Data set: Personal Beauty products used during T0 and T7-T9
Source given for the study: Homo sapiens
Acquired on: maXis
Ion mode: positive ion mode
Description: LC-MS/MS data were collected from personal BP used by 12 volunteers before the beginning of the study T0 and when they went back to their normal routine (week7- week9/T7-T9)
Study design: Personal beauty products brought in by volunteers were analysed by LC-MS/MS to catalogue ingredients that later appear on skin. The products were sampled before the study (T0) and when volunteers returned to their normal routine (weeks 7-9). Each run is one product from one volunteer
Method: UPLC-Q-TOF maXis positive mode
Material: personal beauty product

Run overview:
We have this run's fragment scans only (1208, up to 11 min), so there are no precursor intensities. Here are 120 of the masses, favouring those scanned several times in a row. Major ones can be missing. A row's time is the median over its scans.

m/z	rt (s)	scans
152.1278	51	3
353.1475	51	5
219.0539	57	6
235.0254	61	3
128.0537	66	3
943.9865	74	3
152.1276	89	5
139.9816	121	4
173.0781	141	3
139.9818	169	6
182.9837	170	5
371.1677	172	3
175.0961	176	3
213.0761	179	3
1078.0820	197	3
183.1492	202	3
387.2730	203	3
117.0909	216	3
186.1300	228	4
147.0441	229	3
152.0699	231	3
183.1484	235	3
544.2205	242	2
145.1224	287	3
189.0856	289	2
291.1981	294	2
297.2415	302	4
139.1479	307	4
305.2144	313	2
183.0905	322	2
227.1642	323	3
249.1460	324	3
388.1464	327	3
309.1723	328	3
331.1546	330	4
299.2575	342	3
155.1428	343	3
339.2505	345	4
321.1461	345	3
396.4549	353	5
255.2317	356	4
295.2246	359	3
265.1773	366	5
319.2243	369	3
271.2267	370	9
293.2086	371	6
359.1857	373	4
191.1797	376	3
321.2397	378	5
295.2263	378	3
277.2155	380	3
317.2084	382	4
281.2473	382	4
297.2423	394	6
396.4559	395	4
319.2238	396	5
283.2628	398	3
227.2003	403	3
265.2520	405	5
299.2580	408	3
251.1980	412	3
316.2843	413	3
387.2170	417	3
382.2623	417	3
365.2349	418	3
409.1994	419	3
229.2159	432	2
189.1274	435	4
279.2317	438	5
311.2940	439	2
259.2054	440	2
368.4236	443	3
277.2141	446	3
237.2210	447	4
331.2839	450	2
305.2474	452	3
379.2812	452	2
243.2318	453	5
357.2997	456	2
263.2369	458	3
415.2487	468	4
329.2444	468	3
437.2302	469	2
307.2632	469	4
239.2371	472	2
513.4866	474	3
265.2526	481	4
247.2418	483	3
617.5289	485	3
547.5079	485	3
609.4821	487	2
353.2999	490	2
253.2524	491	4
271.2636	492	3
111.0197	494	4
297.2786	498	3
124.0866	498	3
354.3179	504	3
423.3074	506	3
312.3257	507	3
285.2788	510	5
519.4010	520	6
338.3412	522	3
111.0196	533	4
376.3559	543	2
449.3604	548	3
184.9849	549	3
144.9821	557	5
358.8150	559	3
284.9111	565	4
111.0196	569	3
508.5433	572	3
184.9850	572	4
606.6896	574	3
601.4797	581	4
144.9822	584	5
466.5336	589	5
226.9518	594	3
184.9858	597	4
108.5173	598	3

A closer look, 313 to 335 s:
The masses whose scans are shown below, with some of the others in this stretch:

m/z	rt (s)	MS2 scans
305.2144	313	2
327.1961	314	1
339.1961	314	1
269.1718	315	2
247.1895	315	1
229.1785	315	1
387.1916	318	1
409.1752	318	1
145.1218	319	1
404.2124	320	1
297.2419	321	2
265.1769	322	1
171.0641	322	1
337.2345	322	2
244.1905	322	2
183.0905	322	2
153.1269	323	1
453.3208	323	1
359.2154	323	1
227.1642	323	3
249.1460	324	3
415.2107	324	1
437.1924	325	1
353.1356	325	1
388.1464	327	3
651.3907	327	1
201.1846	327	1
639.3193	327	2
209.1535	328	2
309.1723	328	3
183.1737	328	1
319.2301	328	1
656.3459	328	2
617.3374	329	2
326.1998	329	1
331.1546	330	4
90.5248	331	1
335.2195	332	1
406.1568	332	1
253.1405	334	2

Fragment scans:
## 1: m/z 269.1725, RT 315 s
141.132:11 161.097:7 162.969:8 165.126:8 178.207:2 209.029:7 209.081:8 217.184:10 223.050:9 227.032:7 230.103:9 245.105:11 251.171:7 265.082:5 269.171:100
Ion formula C13H26NaO4+; adduct and structure open. This ion alone may not settle the call.

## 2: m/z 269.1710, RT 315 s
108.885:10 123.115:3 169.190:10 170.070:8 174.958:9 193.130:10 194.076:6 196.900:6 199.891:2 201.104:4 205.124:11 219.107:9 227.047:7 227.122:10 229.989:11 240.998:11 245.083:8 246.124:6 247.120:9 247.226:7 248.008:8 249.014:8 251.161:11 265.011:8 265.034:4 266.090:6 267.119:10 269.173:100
Ion formula probably C13H26NaO4+. This ion alone may not settle the call.

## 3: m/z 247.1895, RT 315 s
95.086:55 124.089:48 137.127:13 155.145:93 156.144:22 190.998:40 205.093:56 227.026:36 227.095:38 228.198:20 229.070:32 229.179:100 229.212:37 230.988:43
Lipid MG 10:0 (C13H26O4, [M+H]+); chains and positions are not fixed.

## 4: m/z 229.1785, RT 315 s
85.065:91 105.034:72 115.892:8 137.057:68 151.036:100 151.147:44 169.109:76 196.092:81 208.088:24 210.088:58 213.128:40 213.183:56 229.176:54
Ion formula probably C13H25O3+. A better scan would help confirm this.

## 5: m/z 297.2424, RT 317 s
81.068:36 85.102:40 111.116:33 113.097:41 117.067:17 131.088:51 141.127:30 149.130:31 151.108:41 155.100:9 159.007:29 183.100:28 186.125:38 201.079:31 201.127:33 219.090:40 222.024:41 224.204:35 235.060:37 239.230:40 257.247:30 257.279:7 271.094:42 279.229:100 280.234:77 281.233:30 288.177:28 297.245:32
Ion formula probably C18H33O3+. Much of the strong signal is not assigned to this ion.

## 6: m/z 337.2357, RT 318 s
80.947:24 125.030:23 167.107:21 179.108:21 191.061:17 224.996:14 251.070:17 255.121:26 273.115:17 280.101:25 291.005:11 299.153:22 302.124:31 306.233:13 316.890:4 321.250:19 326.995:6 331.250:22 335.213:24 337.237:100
Ion formula probably C18H34NaO4+. This ion alone may not settle the call. Much of the strong signal is not assigned to this ion.

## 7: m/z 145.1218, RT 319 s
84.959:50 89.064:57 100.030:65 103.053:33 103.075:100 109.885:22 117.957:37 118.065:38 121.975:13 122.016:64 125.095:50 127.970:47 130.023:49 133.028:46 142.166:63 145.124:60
Ion formula probably C8H17O2+. Much of the strong signal is not assigned to this ion.

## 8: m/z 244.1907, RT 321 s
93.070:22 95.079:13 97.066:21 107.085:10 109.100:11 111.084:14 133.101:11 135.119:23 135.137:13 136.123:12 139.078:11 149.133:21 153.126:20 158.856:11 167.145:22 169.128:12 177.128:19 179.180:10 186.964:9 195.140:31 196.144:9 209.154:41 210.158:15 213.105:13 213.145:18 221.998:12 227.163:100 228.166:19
Ion formula C13H26NO3+; adduct and structure open. Confidence 0.98.
Assigned peaks: 93.070 = C7H9+ | 97.066 = C6H9O+ | 107.085 = C8H11+ | 133.101 = C10H13+ | 149.133 = C11H17+ | 153.126 = C10H17O+ | 177.128 = C12H17O+ | 209.154 = C13H21O2+ | 227.163 = C13H23O3+

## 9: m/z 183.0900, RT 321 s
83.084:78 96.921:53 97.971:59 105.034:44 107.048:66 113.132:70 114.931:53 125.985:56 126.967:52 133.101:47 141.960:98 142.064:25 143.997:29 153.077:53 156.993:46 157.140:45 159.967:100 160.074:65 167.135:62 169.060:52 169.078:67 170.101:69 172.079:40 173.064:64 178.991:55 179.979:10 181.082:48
Formula: undetermined. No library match.

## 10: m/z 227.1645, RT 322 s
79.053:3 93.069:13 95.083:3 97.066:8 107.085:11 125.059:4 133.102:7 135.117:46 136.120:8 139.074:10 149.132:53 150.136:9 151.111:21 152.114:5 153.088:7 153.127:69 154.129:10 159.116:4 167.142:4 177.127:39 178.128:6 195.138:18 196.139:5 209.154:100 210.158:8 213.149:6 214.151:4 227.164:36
Ion formula C13H23O3+; adduct and structure open. Confidence 1.00.
Assigned peaks: 93.069 = C7H9+ | 97.066 = C6H9O+ | 107.085 = C8H11+ | 133.102 = C10H13+ | 135.117 = C10H15+ | 139.074 = C8H11O2+ | 149.132 = C11H17+ | 151.111 = C10H15O+ | 153.127 = C10H17O+ | 177.127 = C12H17O+ | 195.138 = C12H19O2+ | 209.154 = C13H21O2+ | 213.149 = C12H21O3+ | 227.164 = precursor

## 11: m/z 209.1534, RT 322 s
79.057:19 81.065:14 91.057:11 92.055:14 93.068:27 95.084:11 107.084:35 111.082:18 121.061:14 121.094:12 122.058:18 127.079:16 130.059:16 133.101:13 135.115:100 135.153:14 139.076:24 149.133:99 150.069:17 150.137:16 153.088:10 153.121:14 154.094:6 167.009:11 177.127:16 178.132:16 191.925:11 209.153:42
Ion formula C13H21O2+; adduct and structure open. Much of the strong signal is not assigned to this ion.

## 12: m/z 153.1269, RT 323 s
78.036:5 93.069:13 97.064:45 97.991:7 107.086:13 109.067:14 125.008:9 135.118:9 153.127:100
Ion formula C10H17O+; adduct and structure open. May be an in-source fragment. Confidence 1.00.
Assigned peaks: 93.069 = C7H9+ | 97.064 = C6H9O+ | 107.086 = C8H11+ | 135.118 = C10H15+ | 153.127 = precursor

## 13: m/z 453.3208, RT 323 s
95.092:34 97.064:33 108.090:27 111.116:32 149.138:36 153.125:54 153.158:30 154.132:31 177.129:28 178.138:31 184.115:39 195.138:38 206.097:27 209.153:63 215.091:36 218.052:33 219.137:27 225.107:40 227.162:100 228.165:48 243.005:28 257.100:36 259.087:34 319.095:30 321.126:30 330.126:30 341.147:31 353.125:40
Ion formula probably C26H45O6+. Much of the strong signal is not assigned to this ion.

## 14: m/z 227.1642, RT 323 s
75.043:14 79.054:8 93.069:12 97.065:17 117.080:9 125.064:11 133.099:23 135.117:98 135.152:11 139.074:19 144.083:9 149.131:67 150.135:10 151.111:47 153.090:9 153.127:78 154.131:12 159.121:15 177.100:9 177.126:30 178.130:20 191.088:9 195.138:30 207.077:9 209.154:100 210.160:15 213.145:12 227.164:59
Ion formula C13H23O3+; adduct and structure open. Confidence 1.00.
Assigned peaks: 75.043 = C3H7O2+ | 79.054 = C6H7+ | 93.069 = C7H9+ | 97.065 = C6H9O+ | 135.117 = C10H15+ | 149.131 = C11H17+ | 151.111 = C10H15O+ | 153.090 = C9H13O2+ | 153.127 = C10H17O+ | 177.126 = C12H17O+ | 195.138 = C12H19O2+ | 209.154 = C13H21O2+ | 227.164 = precursor

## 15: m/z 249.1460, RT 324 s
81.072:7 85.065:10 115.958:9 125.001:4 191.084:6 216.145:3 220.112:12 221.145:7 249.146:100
Ion formula C13H22NaO3+; adduct and structure open. This ion alone may not settle the call.

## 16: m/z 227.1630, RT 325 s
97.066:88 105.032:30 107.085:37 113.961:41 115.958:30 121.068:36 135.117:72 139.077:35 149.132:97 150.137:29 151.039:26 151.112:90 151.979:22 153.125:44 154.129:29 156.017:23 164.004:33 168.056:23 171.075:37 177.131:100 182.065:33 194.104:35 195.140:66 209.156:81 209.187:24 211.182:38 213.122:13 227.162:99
Ion formula probably C13H23O3+. Much of the strong signal is not assigned to this ion.

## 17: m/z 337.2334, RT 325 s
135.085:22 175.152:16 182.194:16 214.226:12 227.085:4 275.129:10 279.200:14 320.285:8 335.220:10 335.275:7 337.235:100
Ion formula probably C18H34NaO4+. This ion alone may not settle the call.

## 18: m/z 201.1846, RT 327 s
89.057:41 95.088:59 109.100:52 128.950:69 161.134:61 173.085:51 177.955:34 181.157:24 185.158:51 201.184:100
Ion formula probably C12H25O2+. Much of the strong signal is not assigned to this ion.

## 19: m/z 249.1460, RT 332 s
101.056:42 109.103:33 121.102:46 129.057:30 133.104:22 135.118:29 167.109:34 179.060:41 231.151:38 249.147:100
Ion formula probably C13H22NaO3+. This ion alone may not settle the call.

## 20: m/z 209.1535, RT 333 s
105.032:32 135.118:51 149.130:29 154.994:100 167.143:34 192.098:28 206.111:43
Ion formula C13H21O2+; adduct and structure open. A better scan would help confirm this. Much of the strong signal is not assigned to this ion.

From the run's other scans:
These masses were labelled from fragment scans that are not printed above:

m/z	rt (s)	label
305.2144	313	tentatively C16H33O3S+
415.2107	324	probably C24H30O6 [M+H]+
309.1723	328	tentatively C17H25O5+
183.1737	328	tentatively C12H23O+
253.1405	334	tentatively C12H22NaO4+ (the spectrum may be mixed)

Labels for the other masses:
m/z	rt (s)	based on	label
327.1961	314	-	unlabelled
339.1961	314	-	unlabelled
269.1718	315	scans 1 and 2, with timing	probably [M+Na]+ of the molecule that gives 247.1895 (likely MG 10:0)
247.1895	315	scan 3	likely MG 10:0, C13H26O4 [M+H]+
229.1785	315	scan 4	tentatively C13H25O3+
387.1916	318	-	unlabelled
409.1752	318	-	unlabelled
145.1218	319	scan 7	tentatively C8H17O2+ (the spectrum may be mixed)
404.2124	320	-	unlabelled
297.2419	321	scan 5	tentatively C18H33O3+ (the spectrum may be mixed)
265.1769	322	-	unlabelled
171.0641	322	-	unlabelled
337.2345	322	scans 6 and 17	tentatively C18H34NaO4+ (the spectrum may be mixed)
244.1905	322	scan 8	C13H26NO3+
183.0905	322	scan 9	unlabelled
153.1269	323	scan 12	C10H17O+
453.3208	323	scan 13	tentatively C26H45O6+ (the spectrum may be mixed)
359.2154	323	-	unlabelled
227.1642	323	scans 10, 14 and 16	C13H23O3+
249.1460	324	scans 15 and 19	probably C13H22NaO3+
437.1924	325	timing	probably [M+Na]+ of the molecule that gives 415.2107 (C24H30O6)
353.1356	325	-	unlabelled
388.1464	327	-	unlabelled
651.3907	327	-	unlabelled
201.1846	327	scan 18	tentatively C12H25O2+ (the spectrum may be mixed)
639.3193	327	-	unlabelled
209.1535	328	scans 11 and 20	probably C13H21O2+ (the spectrum may be mixed)
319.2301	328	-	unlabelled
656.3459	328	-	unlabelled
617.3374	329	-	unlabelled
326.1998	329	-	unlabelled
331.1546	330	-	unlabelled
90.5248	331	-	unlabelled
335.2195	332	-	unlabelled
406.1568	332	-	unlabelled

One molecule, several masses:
- At 315 s, 2 masses probably come from one molecule, likely MG 10:0 (C13H26O4): 247.1895 [M+H]+ and 269.1718 [M+Na]+.
- At 324 s, 2 masses probably come from one molecule, C24H30O6: 415.2107 [M+H]+ and 437.1924 [M+Na]+.